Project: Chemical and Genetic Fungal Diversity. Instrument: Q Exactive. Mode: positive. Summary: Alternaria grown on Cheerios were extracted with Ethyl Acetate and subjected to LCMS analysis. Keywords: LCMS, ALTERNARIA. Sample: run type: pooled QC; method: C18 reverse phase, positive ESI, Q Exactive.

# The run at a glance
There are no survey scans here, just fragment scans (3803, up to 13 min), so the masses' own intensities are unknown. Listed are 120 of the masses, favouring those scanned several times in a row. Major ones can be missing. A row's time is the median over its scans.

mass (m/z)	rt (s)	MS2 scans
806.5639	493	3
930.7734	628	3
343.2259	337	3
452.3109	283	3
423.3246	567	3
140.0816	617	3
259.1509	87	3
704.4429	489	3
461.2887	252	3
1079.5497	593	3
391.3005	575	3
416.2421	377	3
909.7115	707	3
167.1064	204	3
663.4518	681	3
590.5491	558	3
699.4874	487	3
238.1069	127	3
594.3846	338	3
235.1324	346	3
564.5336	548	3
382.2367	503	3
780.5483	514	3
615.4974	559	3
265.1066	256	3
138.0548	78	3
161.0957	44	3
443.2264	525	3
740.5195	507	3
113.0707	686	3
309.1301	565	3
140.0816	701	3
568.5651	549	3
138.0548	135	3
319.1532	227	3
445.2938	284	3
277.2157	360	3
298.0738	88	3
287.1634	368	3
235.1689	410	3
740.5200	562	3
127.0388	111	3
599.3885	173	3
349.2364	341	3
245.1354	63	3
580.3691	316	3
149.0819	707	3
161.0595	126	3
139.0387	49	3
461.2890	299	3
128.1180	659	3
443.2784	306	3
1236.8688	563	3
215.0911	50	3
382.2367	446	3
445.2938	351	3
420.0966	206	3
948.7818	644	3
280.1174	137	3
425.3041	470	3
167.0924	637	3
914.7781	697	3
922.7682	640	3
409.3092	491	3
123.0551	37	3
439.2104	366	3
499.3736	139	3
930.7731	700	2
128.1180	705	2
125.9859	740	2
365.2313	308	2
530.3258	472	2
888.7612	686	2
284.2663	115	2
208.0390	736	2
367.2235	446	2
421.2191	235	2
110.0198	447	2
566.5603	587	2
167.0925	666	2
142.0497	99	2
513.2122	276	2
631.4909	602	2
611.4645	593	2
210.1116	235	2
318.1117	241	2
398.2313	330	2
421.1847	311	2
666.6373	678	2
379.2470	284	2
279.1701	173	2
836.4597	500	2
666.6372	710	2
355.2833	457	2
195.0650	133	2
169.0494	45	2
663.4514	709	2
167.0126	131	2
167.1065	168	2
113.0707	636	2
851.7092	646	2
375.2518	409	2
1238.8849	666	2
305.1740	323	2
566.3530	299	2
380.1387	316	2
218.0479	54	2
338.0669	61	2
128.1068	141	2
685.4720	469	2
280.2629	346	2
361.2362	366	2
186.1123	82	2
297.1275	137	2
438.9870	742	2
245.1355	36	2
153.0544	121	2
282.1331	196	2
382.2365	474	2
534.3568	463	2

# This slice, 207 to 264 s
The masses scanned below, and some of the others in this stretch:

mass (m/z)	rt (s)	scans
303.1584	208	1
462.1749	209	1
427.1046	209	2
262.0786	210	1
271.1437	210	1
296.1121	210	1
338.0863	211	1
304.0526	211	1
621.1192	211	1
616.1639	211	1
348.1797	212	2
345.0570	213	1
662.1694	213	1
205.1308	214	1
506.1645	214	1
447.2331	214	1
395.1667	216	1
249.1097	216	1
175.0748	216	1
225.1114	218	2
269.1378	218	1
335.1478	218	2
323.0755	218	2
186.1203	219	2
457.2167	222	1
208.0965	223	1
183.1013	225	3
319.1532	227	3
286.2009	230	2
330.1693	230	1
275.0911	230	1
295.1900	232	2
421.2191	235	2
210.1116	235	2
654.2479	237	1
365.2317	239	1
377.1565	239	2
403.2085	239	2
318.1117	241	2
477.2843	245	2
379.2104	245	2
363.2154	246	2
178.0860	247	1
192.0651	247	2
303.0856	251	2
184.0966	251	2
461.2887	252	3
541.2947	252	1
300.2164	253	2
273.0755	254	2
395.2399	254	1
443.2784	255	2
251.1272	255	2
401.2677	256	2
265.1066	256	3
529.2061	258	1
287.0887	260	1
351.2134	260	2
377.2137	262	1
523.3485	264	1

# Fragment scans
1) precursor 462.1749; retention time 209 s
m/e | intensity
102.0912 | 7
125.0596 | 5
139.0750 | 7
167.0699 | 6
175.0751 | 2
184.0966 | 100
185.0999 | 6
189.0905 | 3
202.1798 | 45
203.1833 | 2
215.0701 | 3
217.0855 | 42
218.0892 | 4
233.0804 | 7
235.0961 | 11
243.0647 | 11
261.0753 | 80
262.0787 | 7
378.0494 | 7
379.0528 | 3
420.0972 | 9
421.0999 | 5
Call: C23H28NO9+; most likely C23H27NO9 as [M+H]+. No structure assigned. Estimated probability 0.81.
Peak assignments:
102.0912 = C5H12NO+
125.0596 = C7H9O2+
139.0750 = C8H11O2+
167.0699 = C9H11O3+
184.0966 = C9H14NO3+
217.0855 = C13H13O3+
233.0804 = C13H13O4+
235.0961 = C13H15O4+
243.0647 = C14H11O4+
261.0753 = C14H13O5+

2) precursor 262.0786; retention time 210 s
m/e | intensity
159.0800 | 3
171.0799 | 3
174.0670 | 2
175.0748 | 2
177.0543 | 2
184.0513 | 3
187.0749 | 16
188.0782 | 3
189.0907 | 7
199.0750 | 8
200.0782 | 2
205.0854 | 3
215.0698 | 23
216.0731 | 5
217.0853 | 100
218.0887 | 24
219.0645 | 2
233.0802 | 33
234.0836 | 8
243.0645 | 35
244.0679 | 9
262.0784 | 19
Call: C14H13O5+; most likely C14H12O5 as [M+H]+. No structure assigned. What was isolated is the M+1 isotope of that ion. Estimated probability 0.84.

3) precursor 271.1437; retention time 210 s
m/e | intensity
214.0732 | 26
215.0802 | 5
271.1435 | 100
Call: [M+H]+ of C16H18N2O2, probably Quinolactacin A, CCC(C)C1N=C(O)c2c1n(C)c1ccccc1c2=O. Estimated probability 0.89. Class: Quinolines and derivatives.
Candidates for C16H18N2O2 [M+H]+, with the chance of each:
Quinolactacin A, CCC(C)C1N=C(O)c2c1n(C)c1ccccc1c2=O (0.89)
Quinolactacin E, CC(C)CC1NC(=O)c2c1n(C)c1ccccc1c2=O (0.03)
none of these (0.08)
Peak assignments:
214.0732 = C12H10N2O2+•
215.0802 = C12H11N2O2+ from *C1N=C(O)c2c1n(C)c1ccccc1c2=O
271.1435 = precursor

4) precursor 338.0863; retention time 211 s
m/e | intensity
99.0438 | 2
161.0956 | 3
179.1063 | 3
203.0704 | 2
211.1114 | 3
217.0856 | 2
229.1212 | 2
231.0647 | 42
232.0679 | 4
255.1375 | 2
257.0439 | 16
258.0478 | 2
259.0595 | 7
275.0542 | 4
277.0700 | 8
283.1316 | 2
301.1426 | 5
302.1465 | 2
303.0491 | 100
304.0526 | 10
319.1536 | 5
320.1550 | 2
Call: Tentatively alternarian acid, COc1cc(O)c(C(=O)O)c(-c2c(C)cc(C(=O)O)oc2=O)c1 or a related isomer (C15H12O8, [M+NH4]+). Estimated probability 0.62.
Candidates for C15H12O8 [M+NH4]+, with the chance of each:
alternarian acid, COc1cc(O)c(C(=O)O)c(-c2c(C)cc(C(=O)O)oc2=O)c1 (0.41)
COc1cc(O)cc(-c2c(C)cc(C(=O)O)oc2=O)c1C(=O)O (0.06)
COc1cc(O)c2c(=O)oc(C(=O)O)c(C(C)=CC(=O)O)c2c1 (0.05)
COc1cc(O)c(C(=O)O)c(-c2c(C)cc(=O)oc2C(=O)O)c1 (0.03)
none of these (0.45)
Peak assignments:
231.0647 = C13H11O4+ loss of C2H5NO4
257.0439 = C14H9O5+
259.0595 = C14H11O5+ loss of CH5NO3
277.0700 = C14H13O6+ loss of CH3NO2
303.0491 = C15H11O7+ loss of H2O + NH3

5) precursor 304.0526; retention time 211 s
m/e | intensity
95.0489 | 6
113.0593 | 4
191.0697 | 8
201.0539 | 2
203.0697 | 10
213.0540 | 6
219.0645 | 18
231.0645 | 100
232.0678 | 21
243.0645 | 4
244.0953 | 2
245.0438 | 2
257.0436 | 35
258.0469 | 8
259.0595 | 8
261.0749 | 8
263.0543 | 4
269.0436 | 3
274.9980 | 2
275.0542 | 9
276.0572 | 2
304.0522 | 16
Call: Ion formula probably C15H11O7+. What was isolated is the M+1 isotope of that ion. Estimated probability 0.54.

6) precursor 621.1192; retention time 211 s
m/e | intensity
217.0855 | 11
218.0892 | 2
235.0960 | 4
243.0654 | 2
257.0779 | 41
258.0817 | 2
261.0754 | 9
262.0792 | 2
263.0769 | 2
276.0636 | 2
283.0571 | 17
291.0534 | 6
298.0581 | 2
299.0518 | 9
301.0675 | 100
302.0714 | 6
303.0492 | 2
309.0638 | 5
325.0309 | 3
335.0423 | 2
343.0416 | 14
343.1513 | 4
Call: Ion formula probably C29H26NaO14+. Another ion of the same compound would help confirm this. Estimated probability 0.73.
Peak assignments:
217.0855 = C13H13O3+
235.0960 = C13H15O4+
257.0779 = C13H14NaO4+
261.0754 = C14H13O5+
283.0571 = C14H12NaO5+
299.0518 = C14H12NaO6+
301.0675 = C14H14NaO6+
343.0416 = C15H12NaO8+

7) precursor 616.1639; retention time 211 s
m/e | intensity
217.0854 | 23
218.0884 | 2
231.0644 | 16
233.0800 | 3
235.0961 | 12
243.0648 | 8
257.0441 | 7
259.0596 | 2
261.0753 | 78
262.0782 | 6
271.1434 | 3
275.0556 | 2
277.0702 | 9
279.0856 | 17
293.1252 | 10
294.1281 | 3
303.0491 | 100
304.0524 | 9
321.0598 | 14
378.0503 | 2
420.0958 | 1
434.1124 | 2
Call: C29H30NO14+; most likely C29H26O14 as [M+NH4]+. No structure assigned. This scan alone may not settle the call. Estimated probability 0.79.
Peak assignments:
217.0854 = C13H13O3+
231.0644 = C13H11O4+
235.0961 = C13H15O4+
243.0648 = C14H11O4+
257.0441 = C14H9O5+
261.0753 = C14H13O5+
277.0702 = C14H13O6+
279.0856 = C14H15O6+
293.1252 = C15H19NO5+•
303.0491 = C15H11O7+
321.0598 = C15H13O8+

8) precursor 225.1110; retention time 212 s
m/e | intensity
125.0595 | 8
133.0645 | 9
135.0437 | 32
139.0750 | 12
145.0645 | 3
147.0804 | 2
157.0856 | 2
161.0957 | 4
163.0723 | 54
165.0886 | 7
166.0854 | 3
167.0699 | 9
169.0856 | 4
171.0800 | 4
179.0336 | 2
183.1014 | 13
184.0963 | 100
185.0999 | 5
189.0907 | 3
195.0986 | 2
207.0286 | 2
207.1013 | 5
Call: The ion is C12H17O4+. This scan alone may not settle the call. Much of the strong signal is not assigned to this ion.

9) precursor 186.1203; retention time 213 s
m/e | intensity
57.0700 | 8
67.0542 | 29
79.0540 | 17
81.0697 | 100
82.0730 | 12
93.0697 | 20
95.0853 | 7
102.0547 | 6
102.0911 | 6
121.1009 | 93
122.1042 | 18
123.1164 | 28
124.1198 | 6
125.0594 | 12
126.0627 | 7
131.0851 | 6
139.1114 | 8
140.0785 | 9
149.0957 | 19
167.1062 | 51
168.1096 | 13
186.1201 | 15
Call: C10H17O3+; most likely C10H16O3 as [M+H]+. No structure assigned. What was isolated is the M+1 isotope of that ion. Estimated probability 0.88.

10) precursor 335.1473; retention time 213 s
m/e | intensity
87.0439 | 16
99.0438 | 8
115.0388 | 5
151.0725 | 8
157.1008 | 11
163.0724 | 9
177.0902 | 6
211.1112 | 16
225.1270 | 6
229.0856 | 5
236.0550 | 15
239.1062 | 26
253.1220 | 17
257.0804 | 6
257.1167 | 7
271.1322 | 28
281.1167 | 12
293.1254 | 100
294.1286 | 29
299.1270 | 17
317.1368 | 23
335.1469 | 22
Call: The ion is C18H23O6+. Estimated probability 0.99.
Peak assignments:
87.0439 = C4H7O2+
99.0438 = C5H7O2+
115.0388 = C5H7O3+
157.1008 = C12H13+ loss of C6H10O6
177.0902 = C11H13O2+ loss of C7H10O4
211.1112 = C15H15O+ loss of C3H8O5
225.1270 = C16H17O+ loss of C2H6O5
229.0856 = C14H13O3+ loss of C4H10O3
239.1062 = C16H15O2+
253.1220 = C17H17O2+
257.0804 = C15H13O4+
257.1167 = C16H17O3+ loss of C2H6O3
271.1322 = C17H19O3+ loss of CH2O2 + H2O
281.1167 = C18H17O3+ loss of 3 H2O
299.1270 = C18H19O4+ loss of 2 H2O
317.1368 = C18H21O5+ loss of H2O
335.1469 = precursor

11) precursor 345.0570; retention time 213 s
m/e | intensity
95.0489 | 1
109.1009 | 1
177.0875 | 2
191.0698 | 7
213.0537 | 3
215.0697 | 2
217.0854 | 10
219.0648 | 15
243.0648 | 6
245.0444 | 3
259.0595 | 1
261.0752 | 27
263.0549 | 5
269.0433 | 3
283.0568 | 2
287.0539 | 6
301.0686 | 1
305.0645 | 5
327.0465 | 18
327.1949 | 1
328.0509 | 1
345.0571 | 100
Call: C15H14NaO8+; most likely C15H14O8 as [M+Na]+. No structure assigned. Estimated probability 0.74.
Candidates for C15H14O8 [M+Na]+, with the chance of each:
COc1cc(O)c(C(=O)O)c(C2=CC(=O)OC2(C)CC(=O)O)c1 (0.27)
Altenuic acid IV, COc1cc(O)c(C(=O)O)c(C(=CC(=O)O)C(C)=CC(=O)O)c1 (0.12)
COc1cc(O)c2c(c1)C(=CC(=O)O)C(C)(CC(=O)O)OC2=O (0.03)
none of these (0.58)
Peak assignments:
95.0489 = C6H7O+
191.0698 = C11H11O3+ loss of C4H3NaO5
213.0537 = C13H9O3+ loss of C2H5NaO5
215.0697 = C13H11O3+ loss of C2H3NaO5
217.0854 = C13H13O3+ loss of C2HNaO5
219.0648 = C12H11O4+ loss of C3H3NaO4
243.0648 = C14H11O4+ loss of CH3NaO4
245.0444 = C13H9O5+ loss of C2H5NaO3
259.0595 = C14H11O5+ loss of CH3NaO3
261.0752 = C14H13O5+ loss of CHNaO3
263.0549 = C13H11O6+ loss of C2H3NaO2
269.0433 = C15H9O5+
283.0568 = C14H12NaO5+ loss of CH2O3
287.0539 = C15H11O6+
301.0686 = C14H14NaO6+ loss of CO2
305.0645 = C15H13O7+ loss of HNaO
327.0465 = C15H12NaO7+ loss of H2O
345.0571 = precursor

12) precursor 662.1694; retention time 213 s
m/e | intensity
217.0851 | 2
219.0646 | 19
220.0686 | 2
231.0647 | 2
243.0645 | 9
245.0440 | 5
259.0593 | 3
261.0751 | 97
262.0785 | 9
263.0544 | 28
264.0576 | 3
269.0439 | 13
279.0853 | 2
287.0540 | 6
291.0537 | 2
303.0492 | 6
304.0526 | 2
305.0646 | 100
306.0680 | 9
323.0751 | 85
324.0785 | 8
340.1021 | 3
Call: Elutes with scan 11, and the two masses fit one molecule, C15H14O8, as [M+Na]+ there and [2M+NH4]+ here. That would make the ion C30H32NO16+.
Peak assignments:
219.0646 = C12H11O4+
243.0645 = C14H11O4+
245.0440 = C13H9O5+
261.0751 = C14H13O5+
263.0544 = C13H11O6+
269.0439 = C15H9O5+
287.0540 = C15H11O6+
303.0492 = C15H11O7+
305.0646 = C15H13O7+
323.0751 = C15H15O8+

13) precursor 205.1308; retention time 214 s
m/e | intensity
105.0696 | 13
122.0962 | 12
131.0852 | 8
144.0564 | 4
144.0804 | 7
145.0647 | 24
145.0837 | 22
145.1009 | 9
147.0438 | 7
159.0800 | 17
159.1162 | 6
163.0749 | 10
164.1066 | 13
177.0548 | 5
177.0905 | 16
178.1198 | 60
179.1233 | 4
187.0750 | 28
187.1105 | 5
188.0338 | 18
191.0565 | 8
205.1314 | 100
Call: Ion formula probably C10H18N2NaO+. This scan alone may not settle the call.

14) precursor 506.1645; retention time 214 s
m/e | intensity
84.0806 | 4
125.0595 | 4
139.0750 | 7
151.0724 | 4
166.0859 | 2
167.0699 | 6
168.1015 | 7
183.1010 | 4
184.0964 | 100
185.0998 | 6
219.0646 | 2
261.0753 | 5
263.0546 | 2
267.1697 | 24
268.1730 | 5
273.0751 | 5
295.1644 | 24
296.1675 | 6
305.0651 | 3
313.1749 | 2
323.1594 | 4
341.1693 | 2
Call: Ion formula probably C24H28NO11+. Another ion of the same compound would help confirm this. Estimated probability 0.61.
Peak assignments:
125.0595 = C7H9O2+
139.0750 = C8H11O2+
167.0699 = C9H11O3+
168.1015 = C9H14NO2+
183.1010 = C10H15O3+
184.0964 = C9H14NO3+
261.0753 = C14H13O5+
273.0751 = C15H13O5+

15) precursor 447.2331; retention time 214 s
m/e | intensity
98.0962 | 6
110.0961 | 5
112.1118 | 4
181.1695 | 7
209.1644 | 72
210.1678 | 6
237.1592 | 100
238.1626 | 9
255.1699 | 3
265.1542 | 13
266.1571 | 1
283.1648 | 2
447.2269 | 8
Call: Low-mass fragments fit 98.0962 C6H12N+. Ranked ion formulas (unconfirmed): C21H39N2O4S2+, score 0.09. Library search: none.

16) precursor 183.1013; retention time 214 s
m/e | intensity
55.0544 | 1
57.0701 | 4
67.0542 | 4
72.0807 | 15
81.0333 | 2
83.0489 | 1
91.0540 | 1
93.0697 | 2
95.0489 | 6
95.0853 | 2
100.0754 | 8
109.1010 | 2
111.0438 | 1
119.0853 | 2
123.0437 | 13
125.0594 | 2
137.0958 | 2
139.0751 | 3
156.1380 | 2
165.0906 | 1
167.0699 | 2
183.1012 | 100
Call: The ion is C10H15O3+. Estimated probability 0.98.
Peak assignments:
55.0544 = C4H7+ loss of C6H8O3
57.0701 = C4H9+ loss of C6H6O3
67.0542 = C5H7+ loss of C5H8O3
81.0333 = C5H5O+ loss of C5H10O2
83.0489 = C5H7O+ loss of C5H8O2
91.0540 = C7H7+ loss of C3H8O3
93.0697 = C7H9+ loss of C3H6O3
95.0489 = C6H7O+ loss of C4H8O2
95.0853 = C7H11+ loss of C3H4O3
109.1010 = C8H13+ loss of C2H2O3
111.0438 = C6H7O2+ loss of C4H8O
119.0853 = C9H11+ loss of CH2O2 + H2O
123.0437 = C7H7O2+ loss of C3H8O
125.0594 = C7H9O2+ loss of C3H6O
137.0958 = C9H13O+ loss of CH2O2
139.0751 = C8H11O2+ loss of C2H4O
165.0906 = C10H13O2+ loss of H2O
167.0699 = C9H11O3+ loss of CH4
183.1012 = precursor

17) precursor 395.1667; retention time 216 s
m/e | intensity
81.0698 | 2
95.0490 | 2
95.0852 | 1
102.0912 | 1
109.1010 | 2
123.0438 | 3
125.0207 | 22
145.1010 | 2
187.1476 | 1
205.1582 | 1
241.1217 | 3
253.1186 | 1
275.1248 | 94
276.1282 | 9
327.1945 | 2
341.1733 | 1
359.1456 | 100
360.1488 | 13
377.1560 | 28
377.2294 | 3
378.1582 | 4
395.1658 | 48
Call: C18H28NaO8+; most likely C18H28O8 as [M+Na]+. No structure assigned. Estimated probability 0.82.
Peak assignments:
125.0207 = C4H6NaO3+
275.1248 = C14H20NaO4+ loss of C4H8O4
377.1560 = C18H26NaO7+ loss of H2O
395.1658 = precursor

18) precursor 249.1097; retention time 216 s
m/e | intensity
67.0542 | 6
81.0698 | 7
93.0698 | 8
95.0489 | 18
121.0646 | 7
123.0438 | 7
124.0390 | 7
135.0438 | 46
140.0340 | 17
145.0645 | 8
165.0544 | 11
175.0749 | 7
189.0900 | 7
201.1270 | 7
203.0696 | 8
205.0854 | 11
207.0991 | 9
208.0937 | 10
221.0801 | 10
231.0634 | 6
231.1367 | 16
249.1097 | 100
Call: C12H18NaO4+; most likely C12H18O4 as [M+Na]+. No structure assigned. Another ion of the same compound would help confirm this. Estimated probability 0.81.
Peak assignments:
67.0542 = C5H7+ loss of C7H11NaO4
81.0698 = C6H9+ loss of C6H9NaO4
93.0698 = C7H9+ loss of C5H9NaO4
95.0489 = C6H7O+ loss of C6H11NaO3
121.0646 = C8H9O+ loss of C4H9NaO3
123.0438 = C7H7O2+ loss of C5H11NaO2
135.0438 = C8H7O2+
145.0645 = C10H9O+
165.0544 = C9H9O3+
175.0749 = C11H11O2+
189.0900 = C12H13O2+
207.0991 = C10H16NaO3+ loss of C2H2O
249.1097 = precursor

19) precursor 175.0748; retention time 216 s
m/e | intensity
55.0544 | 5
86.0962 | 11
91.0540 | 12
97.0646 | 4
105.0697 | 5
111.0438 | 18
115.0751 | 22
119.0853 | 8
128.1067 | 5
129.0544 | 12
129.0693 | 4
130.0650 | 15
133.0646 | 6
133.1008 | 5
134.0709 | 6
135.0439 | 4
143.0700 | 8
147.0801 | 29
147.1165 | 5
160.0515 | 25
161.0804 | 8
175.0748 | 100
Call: Mass differences fit CO to 147.0801, C2H2O to 133.0646, CH2O2 to 129.0693. Low-mass fragments fit 134.0709 C7H8N3+, 130.0650 C9H8N+, 129.0693 C10H9+, 128.1067 C7H14NO+, 119.0853 C9H11+, 105.0697 C8H9+, 97.0646 C6H9O+, 91.0540 C7H7+, 86.0962 C5H12N+, 55.0544 C4H7+. No confident formula. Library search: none.

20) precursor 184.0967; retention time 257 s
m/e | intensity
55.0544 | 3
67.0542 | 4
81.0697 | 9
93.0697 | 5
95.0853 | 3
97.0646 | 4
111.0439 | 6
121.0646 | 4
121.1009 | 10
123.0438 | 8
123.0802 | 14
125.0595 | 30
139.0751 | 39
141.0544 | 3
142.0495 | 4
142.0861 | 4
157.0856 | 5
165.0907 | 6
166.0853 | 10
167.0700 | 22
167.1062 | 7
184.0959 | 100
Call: The ion is C9H14NO3+. Estimated probability 1.00.
Peak assignments:
55.0544 = C4H7+ loss of C5H7NO3
67.0542 = C5H7+ loss of C4H7NO3
81.0697 = C6H9+ loss of C3H5NO3
93.0697 = C7H9+ loss of C2H5NO3
95.0853 = C7H11+ loss of C2H3NO3
97.0646 = C6H9O+ loss of C3H5NO2
111.0439 = C6H7O2+ loss of C3H7NO
121.0646 = C8H9O+ loss of CH5NO2
123.0438 = C7H7O2+ loss of C2H7NO
123.0802 = C8H11O+ loss of CH3NO2
125.0595 = C7H9O2+ loss of C2H5NO
139.0751 = C8H11O2+ loss of CH3NO
141.0544 = C7H9O3+ loss of C2H5N
142.0495 = C6H8NO3+ loss of C3H6
142.0861 = C7H12NO2+ loss of C2H2O
157.0856 = C8H13O3+ loss of HCN
166.0853 = C9H12NO2+ loss of H2O
167.0700 = C9H11O3+ loss of NH3
184.0959 = precursor

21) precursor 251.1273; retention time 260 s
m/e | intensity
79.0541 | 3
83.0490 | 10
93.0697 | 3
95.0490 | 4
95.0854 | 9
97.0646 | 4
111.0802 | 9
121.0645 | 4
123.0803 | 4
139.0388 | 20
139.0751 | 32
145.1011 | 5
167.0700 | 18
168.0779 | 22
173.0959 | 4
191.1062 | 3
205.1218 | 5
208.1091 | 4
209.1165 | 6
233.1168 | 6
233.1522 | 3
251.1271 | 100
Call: C14H19O4+; most likely C14H18O4 as [M+H]+. No structure assigned. Estimated probability 0.96.
Peak assignments:
79.0541 = C6H7+ loss of C8H12O4
83.0490 = C5H7O+ loss of C9H12O3
93.0697 = C7H9+ loss of C7H10O4
95.0490 = C6H7O+ loss of C8H12O3
95.0854 = C7H11+ loss of C7H8O4
97.0646 = C6H9O+ loss of C8H10O3
111.0802 = C7H11O+ loss of C7H8O3
121.0645 = C8H9O+ loss of C6H10O3
123.0803 = C8H11O+ loss of C6H8O3
139.0388 = C7H7O3+ loss of C7H12O
139.0751 = C8H11O2+ loss of C6H8O2
145.1011 = C11H13+ loss of C3H6O4
167.0700 = C9H11O3+ loss of C5H8O
168.0779 = C9H12O3+•
173.0959 = C12H13O+ loss of C2H6O3
191.1062 = C12H15O2+ loss of C2H4O2
205.1218 = C13H17O2+ loss of CH2O2
208.1091 = C12H16O3+•
209.1165 = C12H17O3+ loss of C2H2O
233.1168 = C14H17O3+ loss of H2O
251.1271 = precursor

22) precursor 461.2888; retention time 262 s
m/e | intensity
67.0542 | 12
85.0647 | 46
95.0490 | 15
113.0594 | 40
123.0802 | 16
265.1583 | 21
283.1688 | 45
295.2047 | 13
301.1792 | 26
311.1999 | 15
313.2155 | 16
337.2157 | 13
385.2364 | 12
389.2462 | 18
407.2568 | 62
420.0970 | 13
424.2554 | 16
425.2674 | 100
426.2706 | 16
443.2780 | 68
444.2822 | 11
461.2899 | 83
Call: The ion is C27H41O6+. Estimated probability 1.00.
Peak assignments:
67.0542 = C5H7+
85.0647 = C5H9O+
95.0490 = C6H7O+
113.0594 = C6H9O2+
123.0802 = C8H11O+
283.1688 = C19H23O2+ loss of C8H18O4
295.2047 = C21H27O+ loss of C6H14O5
301.1792 = C19H25O3+ loss of C8H16O3
311.1999 = C21H27O2+ loss of C6H14O4
313.2155 = C21H29O2+ loss of C6H12O4
385.2364 = C24H33O4+ loss of C3H8O2
389.2462 = C27H33O2+
407.2568 = C27H35O3+ loss of 3 H2O
425.2674 = C27H37O4+ loss of 2 H2O
443.2780 = C27H39O5+ loss of H2O
461.2899 = precursor

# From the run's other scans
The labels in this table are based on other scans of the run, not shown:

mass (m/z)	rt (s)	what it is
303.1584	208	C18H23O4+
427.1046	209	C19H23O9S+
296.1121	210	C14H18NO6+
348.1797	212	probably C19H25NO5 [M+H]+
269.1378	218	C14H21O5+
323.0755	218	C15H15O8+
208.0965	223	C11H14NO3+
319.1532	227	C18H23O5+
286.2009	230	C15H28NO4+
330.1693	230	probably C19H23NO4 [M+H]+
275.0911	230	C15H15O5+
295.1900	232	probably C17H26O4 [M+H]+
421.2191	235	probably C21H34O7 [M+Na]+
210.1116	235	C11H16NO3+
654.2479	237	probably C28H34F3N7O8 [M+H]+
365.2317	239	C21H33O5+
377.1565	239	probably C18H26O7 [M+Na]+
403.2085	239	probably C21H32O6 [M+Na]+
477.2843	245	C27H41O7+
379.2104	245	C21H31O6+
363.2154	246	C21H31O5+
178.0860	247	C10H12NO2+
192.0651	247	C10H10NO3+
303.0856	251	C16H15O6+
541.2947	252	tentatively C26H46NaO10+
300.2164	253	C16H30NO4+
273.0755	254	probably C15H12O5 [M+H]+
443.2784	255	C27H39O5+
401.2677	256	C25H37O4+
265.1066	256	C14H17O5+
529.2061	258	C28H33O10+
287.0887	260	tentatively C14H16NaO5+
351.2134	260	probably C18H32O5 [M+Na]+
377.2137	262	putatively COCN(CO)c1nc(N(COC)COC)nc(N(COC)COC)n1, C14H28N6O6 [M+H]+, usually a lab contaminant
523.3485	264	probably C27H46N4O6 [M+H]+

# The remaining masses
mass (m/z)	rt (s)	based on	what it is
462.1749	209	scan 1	probably C23H27NO9 [M+H]+
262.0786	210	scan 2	perhaps an isotope peak of C14H13O5+
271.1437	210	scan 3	likely Quinolactacin A, C16H18N2O2 [M+H]+
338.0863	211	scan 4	tentatively alternarian acid or an isomer, C15H12O8 [M+NH4]+
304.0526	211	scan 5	perhaps an isotope peak of C15H11O7+
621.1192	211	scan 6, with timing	probably [M+Na]+ of the molecule that gives 616.1639 (C29H26O14)
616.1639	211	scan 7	probably C29H26O14 [M+NH4]+
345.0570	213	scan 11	probably C15H14O8 [M+Na]+
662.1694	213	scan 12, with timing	probably [2M+NH4]+ of the molecule that gives 345.0570 (C15H14O8)
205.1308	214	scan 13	tentatively C10H18N2NaO+
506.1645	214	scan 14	tentatively C24H28NO11+
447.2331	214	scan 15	no label
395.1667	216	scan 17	probably C18H28O8 [M+Na]+
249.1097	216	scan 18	probably C12H18O4 [M+Na]+
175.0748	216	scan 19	no label
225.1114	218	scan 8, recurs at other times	probably C12H17O4+ (the spectrum may be mixed) (perhaps background, or a peak's tail)
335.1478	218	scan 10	C18H23O6+
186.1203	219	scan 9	perhaps an isotope peak of C10H17O3+
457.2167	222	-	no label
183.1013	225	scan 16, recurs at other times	C10H15O3+ (perhaps background, or a peak's tail)
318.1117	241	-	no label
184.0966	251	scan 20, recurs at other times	C9H14NO3+ (perhaps background, or a peak's tail)
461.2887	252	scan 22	C27H41O6+
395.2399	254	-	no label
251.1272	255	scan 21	probably C14H18O4 [M+H]+

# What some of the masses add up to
- At 211 s, 2 masses probably come from one molecule, C29H26O14: 616.1639 [M+NH4]+ and 621.1192 [M+Na]+.
- At 213 s, 2 masses probably come from one molecule, C15H14O8: 345.0570 [M+Na]+ and 662.1694 [2M+NH4]+.